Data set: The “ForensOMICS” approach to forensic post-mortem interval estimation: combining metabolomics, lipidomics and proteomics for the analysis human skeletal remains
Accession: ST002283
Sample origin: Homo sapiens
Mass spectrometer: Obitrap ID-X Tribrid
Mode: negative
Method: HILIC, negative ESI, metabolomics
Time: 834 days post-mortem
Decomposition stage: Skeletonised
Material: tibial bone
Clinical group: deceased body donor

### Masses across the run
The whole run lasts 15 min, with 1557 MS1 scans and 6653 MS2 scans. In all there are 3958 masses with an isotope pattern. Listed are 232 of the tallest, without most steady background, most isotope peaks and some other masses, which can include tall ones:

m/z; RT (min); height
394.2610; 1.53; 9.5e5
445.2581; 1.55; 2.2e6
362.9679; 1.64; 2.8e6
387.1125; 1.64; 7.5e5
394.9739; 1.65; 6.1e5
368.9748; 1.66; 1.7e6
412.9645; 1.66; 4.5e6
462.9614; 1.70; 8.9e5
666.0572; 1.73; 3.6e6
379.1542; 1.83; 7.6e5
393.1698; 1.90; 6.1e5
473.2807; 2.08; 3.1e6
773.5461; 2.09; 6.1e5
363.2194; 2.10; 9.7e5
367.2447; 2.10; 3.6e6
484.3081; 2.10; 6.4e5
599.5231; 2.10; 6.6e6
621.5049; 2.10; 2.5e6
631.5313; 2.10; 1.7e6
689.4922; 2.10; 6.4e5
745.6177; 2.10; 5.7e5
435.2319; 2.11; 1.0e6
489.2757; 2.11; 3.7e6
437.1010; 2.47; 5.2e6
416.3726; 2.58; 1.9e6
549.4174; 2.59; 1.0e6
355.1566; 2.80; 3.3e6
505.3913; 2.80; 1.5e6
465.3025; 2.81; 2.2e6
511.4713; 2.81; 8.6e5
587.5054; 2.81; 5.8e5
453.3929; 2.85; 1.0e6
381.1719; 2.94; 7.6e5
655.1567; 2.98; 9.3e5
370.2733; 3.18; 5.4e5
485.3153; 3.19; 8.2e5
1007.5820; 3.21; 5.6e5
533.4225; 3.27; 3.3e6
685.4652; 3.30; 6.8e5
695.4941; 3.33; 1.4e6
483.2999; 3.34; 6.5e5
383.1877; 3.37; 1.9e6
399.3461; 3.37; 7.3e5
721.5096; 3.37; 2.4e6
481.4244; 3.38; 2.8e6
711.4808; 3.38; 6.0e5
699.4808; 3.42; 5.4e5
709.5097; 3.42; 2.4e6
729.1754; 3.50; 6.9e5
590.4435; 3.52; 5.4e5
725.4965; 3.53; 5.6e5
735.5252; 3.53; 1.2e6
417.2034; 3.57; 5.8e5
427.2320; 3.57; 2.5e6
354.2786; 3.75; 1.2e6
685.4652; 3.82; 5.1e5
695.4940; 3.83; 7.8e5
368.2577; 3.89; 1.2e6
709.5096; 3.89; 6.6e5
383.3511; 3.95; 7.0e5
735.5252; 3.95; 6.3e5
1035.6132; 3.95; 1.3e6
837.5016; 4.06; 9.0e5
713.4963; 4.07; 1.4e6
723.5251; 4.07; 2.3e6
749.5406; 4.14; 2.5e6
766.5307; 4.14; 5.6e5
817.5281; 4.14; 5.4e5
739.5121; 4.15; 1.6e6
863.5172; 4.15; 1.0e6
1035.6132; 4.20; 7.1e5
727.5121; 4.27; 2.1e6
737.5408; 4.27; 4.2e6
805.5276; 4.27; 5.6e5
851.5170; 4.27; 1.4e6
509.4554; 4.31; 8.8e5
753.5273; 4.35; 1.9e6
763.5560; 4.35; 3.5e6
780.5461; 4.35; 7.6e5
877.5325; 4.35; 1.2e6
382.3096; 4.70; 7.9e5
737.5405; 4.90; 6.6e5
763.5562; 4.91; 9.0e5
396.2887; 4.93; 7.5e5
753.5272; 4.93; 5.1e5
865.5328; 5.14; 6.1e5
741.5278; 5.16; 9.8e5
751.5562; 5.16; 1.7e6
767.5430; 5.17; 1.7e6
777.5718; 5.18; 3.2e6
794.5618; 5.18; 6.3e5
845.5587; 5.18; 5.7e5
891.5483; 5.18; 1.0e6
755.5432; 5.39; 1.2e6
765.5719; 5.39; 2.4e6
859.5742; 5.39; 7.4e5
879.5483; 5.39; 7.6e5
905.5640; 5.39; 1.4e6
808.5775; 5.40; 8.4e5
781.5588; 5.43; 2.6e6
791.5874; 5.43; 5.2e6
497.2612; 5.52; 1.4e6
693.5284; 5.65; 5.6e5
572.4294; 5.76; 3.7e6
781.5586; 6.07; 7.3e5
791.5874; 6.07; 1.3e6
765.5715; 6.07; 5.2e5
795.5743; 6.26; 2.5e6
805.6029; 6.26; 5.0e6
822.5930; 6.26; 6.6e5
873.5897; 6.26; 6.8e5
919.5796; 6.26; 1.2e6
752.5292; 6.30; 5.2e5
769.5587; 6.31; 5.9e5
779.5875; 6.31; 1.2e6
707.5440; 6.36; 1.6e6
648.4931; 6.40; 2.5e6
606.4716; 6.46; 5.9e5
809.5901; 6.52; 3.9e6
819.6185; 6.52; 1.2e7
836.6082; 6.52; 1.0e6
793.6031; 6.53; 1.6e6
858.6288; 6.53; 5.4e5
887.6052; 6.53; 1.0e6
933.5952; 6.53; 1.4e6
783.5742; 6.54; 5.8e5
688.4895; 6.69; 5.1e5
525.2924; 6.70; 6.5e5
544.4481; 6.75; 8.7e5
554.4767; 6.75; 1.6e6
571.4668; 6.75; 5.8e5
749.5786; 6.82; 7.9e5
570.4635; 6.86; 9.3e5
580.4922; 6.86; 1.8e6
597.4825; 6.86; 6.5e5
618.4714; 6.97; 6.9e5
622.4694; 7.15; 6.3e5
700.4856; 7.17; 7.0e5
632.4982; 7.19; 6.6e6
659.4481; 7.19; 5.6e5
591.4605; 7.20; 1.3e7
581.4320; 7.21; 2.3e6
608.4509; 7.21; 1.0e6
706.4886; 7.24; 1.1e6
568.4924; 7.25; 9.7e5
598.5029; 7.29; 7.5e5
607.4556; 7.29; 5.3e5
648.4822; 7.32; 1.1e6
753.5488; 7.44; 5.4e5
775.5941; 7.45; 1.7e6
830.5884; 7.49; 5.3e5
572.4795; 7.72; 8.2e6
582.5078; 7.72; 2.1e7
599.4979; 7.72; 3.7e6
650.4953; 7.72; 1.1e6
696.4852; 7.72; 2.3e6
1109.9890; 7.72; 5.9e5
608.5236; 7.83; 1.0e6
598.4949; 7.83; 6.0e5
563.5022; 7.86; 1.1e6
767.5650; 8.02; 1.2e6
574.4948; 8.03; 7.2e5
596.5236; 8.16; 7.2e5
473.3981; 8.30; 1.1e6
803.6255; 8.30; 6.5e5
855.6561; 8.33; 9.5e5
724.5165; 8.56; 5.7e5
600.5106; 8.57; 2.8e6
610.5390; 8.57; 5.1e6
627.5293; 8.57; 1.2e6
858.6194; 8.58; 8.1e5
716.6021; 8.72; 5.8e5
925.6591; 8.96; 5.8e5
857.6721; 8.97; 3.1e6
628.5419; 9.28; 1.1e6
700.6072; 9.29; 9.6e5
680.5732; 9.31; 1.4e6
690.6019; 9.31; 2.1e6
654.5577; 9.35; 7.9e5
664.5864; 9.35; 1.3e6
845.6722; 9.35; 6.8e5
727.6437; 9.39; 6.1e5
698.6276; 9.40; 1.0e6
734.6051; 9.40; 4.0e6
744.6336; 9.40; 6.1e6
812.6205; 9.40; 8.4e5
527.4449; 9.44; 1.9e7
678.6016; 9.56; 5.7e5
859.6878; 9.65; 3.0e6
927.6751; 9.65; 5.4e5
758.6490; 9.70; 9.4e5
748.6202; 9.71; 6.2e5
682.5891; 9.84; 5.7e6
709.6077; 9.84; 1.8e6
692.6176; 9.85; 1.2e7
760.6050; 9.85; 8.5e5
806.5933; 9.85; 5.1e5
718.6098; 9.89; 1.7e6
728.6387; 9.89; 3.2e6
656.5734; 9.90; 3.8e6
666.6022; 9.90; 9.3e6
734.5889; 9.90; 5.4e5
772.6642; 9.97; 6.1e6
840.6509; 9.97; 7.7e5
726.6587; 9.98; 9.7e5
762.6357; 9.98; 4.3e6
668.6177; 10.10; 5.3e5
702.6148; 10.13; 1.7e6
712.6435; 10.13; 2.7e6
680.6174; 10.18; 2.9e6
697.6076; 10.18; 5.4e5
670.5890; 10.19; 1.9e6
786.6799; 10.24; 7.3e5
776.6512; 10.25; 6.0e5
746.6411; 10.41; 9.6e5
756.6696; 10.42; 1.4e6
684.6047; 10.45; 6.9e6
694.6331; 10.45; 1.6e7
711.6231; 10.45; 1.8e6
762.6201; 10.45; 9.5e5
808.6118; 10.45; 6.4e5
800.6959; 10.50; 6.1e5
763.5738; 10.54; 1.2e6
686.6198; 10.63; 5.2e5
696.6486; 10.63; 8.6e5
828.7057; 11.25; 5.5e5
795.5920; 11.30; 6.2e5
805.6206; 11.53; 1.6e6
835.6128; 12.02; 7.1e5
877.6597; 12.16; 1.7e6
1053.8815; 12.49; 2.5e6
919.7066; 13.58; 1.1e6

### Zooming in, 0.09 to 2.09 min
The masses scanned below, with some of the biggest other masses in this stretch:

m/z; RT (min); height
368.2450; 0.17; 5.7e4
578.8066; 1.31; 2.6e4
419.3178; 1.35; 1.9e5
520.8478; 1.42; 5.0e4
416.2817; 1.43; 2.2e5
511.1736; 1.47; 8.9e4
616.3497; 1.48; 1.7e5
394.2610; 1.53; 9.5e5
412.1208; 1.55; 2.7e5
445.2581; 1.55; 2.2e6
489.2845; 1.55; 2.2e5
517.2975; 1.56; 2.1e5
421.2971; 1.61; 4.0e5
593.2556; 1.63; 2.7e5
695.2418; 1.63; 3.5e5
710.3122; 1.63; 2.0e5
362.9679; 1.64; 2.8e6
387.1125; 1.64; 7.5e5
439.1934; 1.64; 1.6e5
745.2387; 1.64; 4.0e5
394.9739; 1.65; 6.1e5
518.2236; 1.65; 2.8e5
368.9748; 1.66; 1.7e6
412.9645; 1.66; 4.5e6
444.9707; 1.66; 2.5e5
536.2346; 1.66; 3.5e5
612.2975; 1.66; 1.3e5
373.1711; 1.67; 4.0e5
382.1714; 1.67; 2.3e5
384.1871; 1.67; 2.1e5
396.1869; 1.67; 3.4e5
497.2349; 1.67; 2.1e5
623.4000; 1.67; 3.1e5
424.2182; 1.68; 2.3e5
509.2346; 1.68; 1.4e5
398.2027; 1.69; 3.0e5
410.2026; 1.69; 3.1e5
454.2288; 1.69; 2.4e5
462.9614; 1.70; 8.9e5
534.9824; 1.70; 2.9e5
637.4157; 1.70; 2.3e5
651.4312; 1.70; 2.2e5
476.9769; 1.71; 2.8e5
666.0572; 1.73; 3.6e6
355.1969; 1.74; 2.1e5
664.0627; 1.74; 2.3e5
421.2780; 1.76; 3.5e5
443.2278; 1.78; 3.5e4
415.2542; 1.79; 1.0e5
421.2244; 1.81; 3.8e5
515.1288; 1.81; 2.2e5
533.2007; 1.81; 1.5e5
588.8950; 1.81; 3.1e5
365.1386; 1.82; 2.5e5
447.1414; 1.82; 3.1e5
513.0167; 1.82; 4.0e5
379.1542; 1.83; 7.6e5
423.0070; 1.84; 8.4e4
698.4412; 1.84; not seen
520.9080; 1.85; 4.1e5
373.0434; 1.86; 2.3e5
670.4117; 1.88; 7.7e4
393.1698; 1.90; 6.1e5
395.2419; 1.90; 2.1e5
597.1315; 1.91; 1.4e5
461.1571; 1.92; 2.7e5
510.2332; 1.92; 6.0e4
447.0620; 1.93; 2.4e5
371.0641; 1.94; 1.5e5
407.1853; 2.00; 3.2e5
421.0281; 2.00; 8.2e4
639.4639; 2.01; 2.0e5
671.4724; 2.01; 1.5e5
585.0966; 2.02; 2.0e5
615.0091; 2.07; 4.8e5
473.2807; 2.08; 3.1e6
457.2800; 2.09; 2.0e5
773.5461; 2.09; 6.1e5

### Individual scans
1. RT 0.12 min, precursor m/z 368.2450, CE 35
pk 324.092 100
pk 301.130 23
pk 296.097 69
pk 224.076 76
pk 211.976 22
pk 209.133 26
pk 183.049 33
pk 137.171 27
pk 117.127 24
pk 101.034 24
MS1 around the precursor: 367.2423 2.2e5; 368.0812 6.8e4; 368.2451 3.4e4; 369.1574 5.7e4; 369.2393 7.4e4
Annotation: Unknown. The spectrum may be mixed.

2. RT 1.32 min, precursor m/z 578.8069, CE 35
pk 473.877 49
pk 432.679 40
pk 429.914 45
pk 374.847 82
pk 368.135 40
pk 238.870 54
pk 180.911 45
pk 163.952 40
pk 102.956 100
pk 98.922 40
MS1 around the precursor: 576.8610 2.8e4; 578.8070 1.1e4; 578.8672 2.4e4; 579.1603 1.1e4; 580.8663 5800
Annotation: Reads as inorganic or metal-containing ion. Estimated probability 0.65. The spectrum may be mixed.

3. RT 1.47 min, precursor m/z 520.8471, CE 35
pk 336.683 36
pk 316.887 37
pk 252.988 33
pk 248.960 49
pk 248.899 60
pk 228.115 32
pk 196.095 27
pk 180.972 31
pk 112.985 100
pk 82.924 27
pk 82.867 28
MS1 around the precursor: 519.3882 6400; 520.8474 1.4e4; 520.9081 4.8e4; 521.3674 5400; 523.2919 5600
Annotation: Reads as inorganic or metal-containing ion. Estimated probability 0.65. The spectrum may be mixed.

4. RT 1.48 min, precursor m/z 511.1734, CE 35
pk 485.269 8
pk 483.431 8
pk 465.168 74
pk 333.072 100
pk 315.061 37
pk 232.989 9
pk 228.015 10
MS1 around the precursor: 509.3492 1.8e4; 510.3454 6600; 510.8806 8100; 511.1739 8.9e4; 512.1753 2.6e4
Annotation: Precursor loses CH2O2 to 465.168. Candidate ion formulas, none certain: C23H31N2O9S-, score 0.16.

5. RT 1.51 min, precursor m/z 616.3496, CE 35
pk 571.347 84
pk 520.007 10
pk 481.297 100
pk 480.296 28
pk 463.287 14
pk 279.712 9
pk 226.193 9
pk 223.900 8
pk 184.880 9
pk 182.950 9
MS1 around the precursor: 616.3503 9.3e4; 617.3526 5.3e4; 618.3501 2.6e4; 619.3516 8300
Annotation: Candidate ion formulas, none certain: C34H50NO9-, score 0.29.

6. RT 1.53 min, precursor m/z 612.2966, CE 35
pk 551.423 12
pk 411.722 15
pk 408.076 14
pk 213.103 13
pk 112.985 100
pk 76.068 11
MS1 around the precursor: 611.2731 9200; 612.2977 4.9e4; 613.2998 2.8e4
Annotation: Formula only (level 4): C33H42F3N5OS, [M-H]-.
Fragment ions:
- 112.985 C5H2FS-
- 213.103 C13H13N2O-

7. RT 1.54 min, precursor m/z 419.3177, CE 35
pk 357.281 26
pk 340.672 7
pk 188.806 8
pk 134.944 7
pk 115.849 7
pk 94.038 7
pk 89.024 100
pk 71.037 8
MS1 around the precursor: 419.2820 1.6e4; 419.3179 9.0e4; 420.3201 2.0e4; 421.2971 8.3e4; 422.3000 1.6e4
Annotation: Candidate ion formulas, none certain: C26H43O4-, score 0.58. The first would be C26H44O4 as [M-H]-. Under C26H43O4-: assigned ions: 357.281 C24H37O2-, 89.024 C3H5O3-.

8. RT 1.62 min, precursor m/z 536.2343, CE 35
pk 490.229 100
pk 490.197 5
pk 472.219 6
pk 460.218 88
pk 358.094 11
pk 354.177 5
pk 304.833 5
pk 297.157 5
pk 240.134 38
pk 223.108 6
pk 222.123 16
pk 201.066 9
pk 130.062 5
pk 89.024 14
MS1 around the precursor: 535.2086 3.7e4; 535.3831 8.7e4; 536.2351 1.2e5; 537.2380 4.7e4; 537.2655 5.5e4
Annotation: The ion is C24H34N5O9-. Estimated probability 1.00. Class: Polypeptides.
Fragment ions:
- 89.024 C3H5O3-
- 130.062 C4H8N3O2-
- 201.066 C11H9N2O2-
- 222.123 C11H16N3O2-
- 223.108 C11H15N2O3-
- 240.134 C11H18N3O3-
- 460.218 C22H30N5O6-
- 472.219 C23H30N5O6-
- 490.197 C22H28N5O8-
- 490.229 C23H32N5O7-

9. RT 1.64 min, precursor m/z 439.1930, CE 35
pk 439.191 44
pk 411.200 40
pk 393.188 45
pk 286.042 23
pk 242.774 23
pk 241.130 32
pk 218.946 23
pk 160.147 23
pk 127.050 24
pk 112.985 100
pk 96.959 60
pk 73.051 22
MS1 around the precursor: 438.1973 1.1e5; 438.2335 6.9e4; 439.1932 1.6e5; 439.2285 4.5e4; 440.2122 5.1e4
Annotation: Precursor loses CO to 411.200, CH2O2 to 393.188.

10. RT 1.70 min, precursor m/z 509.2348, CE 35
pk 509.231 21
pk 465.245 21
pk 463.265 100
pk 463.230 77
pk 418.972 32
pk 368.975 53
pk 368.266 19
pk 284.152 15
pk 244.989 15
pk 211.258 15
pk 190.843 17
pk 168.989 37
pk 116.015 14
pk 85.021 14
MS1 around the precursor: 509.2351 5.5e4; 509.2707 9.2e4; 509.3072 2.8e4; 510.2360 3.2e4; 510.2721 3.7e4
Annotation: Precursor loses CH2O2 to 463.230. The spectrum may be mixed.

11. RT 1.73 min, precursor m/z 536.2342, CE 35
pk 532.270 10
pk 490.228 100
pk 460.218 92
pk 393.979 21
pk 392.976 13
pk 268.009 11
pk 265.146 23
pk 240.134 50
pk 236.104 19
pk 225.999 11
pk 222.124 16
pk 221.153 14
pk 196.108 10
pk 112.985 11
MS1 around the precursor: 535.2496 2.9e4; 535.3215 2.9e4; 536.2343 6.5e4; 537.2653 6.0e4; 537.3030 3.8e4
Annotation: The ion is C24H34N5O9-. Estimated probability 0.96.
Fragment ions:
- 196.108 C9H14N3O2-
- 221.153 C14H21O2-
- 222.124 C11H16N3O2-
- 236.104 C11H14N3O3-
- 240.134 C11H18N3O3-
- 460.218 C22H30N5O6-
- 490.228 C23H32N5O7-

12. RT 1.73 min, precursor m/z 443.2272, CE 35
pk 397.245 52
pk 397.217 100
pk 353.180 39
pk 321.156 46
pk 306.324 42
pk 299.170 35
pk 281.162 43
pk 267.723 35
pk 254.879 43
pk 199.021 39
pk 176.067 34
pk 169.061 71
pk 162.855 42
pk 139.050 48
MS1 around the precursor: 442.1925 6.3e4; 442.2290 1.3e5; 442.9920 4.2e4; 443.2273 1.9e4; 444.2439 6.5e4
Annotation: Best ion formula, uncertain: C19H39O9S-. This ion alone may not settle the call. Some main peaks are unassigned, so the spectrum may be mixed. The spectrum may be mixed.

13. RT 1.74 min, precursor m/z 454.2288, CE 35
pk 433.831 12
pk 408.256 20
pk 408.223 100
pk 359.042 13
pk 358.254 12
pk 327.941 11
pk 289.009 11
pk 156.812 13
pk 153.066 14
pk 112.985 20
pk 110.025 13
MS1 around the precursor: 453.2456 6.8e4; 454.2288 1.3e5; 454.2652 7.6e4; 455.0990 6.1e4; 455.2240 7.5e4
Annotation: Precursor loses CH2O2 to 408.223.

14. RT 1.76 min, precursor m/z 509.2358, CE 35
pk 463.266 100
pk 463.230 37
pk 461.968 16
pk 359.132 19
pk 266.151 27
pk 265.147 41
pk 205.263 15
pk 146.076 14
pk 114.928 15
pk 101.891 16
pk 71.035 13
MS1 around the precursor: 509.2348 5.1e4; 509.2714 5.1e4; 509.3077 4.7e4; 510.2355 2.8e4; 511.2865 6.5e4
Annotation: Precursor loses CH2O2 to 463.230. Candidate ion formulas, none certain: C28H34FN4O2S-, score 0.18. The spectrum may be mixed.

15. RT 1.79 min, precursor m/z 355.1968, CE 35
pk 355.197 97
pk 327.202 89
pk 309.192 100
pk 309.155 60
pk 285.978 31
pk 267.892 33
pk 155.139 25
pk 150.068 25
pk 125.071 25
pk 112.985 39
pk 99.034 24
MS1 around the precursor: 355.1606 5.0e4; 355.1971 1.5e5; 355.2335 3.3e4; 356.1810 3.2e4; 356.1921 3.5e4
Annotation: Precursor loses CO to 327.202, CH2O2 to 309.192, C2H6O to 309.155.

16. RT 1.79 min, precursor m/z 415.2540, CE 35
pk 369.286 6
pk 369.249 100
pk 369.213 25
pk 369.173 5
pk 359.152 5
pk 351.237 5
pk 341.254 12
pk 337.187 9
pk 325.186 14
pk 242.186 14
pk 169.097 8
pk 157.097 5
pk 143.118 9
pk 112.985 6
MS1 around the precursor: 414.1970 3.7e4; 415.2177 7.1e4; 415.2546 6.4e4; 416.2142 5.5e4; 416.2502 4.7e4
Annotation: Precursor loses CH2O2 to 369.249. The spectrum may be mixed.

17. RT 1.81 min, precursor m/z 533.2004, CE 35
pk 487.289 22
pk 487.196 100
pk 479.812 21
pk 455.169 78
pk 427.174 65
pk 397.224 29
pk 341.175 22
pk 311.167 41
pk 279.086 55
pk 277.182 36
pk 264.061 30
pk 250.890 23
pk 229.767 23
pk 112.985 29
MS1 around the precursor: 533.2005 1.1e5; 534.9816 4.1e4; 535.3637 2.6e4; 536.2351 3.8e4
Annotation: The ion is C27H33O11-. Estimated probability 0.91.
Fragment ions:
- 277.182 C17H25O3-
- 279.086 C14H15O6-
- 341.175 C21H25O4-
- 427.174 C24H27O7-
- 455.169 C25H27O8-
- 487.196 C26H31O9-

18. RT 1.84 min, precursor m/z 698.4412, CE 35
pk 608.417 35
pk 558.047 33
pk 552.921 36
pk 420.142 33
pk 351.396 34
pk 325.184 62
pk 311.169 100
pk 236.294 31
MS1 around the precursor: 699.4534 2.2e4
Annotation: C33H60N7O9-; most likely C32H59N7O7 as [M+HCOO]-. No structure assigned. Estimated probability 0.85. Class: Carboxylic acids and derivatives. A better scan would help confirm this.
Fragment ions:
- 351.396 C25H51-

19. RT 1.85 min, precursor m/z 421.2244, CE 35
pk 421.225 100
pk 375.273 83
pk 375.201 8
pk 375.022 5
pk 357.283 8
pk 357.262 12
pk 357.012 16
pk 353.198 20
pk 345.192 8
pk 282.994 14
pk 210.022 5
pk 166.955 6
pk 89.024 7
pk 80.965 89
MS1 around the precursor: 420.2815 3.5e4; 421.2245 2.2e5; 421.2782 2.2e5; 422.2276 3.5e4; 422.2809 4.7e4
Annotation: C20H37O7S-; most likely C20H38O7S as [M-H]-. No structure assigned. Estimated probability 0.84. The spectrum may be mixed.
Fragment ions:
- 80.965 HO3S-
- 89.024 C3H5O3-
- 345.192 C17H29O7-
- 357.262 C20H37O5-
- 421.225 precursor
Chance of each structure for C20H38O7S [M-H]-:
- Docusate, CCCCC(CC)COC(=O)CC(C(=O)OCC(CC)CCCC)S(=O)(=O)O, p=0.26
- 1,4-dioctoxy-1,4-dioxobutane-2-sulfonic acid, CCCCCCCCOC(=O)CC(C(=O)OCCCCCCCC)S(=O)(=O)O, p=0.10
- 2,3-bis(2-ethylhexyl)-2-sulfobutanedioic acid, CCCCC(CC)CC(C(=O)O)C(CC(CC)CCCC)(C(=O)O)S(=O)(=O)O, p=0.08
- none of these, p=0.56

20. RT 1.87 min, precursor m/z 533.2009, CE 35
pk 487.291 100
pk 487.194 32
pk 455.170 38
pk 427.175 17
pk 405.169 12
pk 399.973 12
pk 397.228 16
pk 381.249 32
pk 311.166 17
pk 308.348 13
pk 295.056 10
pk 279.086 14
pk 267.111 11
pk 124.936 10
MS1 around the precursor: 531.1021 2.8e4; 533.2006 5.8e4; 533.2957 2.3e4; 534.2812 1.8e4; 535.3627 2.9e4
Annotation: Best ion formula, uncertain: C27H33O11-. A better scan would help confirm this. Some main peaks are unassigned, so the spectrum may be mixed.

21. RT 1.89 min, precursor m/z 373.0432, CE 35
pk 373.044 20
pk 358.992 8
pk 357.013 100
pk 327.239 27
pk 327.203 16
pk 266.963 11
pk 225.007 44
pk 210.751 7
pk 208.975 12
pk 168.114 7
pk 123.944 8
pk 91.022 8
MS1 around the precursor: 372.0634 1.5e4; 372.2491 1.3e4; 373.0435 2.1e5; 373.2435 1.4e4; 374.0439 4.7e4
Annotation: Candidate ion formulas, none certain: C16H13N4O3S2-, score 0.26.

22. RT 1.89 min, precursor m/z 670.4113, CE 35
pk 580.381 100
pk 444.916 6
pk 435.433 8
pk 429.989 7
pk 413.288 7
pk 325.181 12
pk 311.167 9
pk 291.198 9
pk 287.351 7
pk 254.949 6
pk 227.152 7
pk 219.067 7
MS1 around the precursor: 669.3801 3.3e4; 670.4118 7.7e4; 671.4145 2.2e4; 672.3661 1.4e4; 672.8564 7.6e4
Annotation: The ion is C31H56N7O9-. Estimated probability 0.93. Class: Carboxylic acids and derivatives.
Fragment ions:
- 435.433 C28H55N2O-
- 580.381 C28H50N7O6-

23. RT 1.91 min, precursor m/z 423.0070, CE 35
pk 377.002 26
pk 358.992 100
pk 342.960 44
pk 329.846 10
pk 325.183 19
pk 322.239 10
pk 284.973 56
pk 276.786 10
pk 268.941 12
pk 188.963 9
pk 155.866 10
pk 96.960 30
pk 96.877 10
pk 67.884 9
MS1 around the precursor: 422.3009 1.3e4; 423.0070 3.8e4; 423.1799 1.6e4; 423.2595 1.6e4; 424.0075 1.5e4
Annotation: Reads as inorganic or metal-containing ion. Estimated probability 0.65.

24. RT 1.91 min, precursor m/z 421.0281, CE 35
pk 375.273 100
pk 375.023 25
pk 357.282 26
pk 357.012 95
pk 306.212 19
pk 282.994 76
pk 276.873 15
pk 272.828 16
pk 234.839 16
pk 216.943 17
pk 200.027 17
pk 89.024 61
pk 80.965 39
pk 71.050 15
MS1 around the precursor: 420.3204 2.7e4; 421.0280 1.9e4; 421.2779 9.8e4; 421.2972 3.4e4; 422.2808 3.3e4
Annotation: Precursor loses CH2O2 + H2O to 357.012. The spectrum may be mixed.

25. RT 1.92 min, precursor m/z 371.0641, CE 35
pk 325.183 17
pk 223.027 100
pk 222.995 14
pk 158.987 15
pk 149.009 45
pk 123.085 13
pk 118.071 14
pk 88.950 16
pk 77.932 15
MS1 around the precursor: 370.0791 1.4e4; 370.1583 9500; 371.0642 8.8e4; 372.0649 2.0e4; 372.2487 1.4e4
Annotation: Candidate ion formulas, none certain: C16H14F3N2O3S-, score 0.17.

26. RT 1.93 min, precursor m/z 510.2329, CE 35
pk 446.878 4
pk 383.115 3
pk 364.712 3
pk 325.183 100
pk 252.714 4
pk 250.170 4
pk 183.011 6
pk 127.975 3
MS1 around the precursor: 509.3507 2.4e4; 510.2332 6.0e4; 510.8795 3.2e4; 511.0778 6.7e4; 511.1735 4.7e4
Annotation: Candidate ion formulas, none certain: C29H36NO5S-, score 0.12.

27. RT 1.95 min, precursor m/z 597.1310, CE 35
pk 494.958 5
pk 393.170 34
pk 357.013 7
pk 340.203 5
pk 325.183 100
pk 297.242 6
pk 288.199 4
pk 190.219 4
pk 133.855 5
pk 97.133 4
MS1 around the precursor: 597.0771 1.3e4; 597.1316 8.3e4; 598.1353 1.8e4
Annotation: Candidate ion formulas, none certain: C19H35O17P2-, score 0.20.

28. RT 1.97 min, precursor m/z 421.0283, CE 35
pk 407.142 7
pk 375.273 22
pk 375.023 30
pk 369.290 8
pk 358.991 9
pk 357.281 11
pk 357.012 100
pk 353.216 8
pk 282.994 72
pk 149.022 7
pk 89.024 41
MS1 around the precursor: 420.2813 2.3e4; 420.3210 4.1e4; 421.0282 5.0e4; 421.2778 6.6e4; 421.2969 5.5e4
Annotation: Precursor loses CH2O2 + H2O to 357.012. Candidate ion formulas, none certain: C15H9N4O11-, score 0.14. The spectrum may be mixed.

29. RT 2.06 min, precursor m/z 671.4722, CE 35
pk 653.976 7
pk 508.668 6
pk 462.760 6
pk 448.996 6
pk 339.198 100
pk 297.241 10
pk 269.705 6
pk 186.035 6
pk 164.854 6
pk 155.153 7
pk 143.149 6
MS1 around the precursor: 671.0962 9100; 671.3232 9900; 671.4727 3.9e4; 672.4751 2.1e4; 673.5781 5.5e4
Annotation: Candidate ion formulas, none certain: C37H67O10-, score 0.15.

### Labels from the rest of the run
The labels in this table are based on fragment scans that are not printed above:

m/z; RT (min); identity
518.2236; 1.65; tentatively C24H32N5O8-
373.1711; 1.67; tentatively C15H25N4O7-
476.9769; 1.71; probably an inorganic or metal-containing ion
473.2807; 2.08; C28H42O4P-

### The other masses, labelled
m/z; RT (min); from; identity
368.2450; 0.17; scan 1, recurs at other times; unlabelled (perhaps background, or a peak's tail)
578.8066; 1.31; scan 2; probably an inorganic or metal-containing ion
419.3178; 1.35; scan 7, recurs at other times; unlabelled (perhaps background, or a peak's tail)
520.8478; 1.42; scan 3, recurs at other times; probably an inorganic or metal-containing ion (perhaps background, or a peak's tail)
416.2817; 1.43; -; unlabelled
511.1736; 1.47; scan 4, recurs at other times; unlabelled (perhaps background, or a peak's tail)
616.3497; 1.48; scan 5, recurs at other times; unlabelled (perhaps background, or a peak's tail)
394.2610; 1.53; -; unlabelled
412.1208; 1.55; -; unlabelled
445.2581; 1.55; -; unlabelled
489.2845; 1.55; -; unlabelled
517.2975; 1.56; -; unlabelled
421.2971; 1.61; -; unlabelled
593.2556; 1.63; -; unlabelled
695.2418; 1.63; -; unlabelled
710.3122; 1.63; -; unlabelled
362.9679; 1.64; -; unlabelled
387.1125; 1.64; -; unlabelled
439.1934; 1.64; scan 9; unlabelled
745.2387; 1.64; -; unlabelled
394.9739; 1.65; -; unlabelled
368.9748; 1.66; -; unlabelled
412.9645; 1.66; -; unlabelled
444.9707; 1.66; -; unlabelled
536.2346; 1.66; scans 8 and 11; C24H34N5O9-
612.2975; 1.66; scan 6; probably C33H42F3N5OS [M-H]-
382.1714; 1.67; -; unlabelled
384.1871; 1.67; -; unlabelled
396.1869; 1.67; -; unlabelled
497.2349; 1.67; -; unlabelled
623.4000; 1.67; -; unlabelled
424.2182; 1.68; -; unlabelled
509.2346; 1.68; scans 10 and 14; unlabelled
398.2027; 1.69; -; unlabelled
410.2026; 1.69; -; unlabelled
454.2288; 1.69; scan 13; unlabelled
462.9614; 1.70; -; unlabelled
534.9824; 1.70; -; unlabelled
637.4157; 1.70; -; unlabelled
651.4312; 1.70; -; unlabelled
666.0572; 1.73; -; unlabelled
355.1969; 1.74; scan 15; unlabelled
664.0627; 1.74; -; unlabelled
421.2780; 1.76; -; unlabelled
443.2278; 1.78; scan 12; tentatively C19H39O9S- (the spectrum may be mixed)
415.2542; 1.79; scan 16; unlabelled
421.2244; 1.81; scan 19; probably C20H38O7S [M-H]- (the spectrum may be mixed)
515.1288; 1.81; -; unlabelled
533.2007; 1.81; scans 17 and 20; C27H33O11-
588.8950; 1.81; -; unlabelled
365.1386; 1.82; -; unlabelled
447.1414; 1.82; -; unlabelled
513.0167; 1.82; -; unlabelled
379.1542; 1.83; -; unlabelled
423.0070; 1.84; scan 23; probably an inorganic or metal-containing ion
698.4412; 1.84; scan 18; probably C32H59N7O7 [M+HCOO]- (not in the survey scan, so doubtful)
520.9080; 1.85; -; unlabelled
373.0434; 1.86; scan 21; unlabelled
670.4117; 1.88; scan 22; C31H56N7O9-
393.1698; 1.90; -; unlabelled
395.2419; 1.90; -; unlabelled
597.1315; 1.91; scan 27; unlabelled
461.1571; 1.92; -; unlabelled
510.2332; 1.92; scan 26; unlabelled
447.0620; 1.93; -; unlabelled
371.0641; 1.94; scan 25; unlabelled
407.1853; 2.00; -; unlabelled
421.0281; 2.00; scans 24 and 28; unlabelled
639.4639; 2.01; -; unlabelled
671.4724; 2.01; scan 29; unlabelled
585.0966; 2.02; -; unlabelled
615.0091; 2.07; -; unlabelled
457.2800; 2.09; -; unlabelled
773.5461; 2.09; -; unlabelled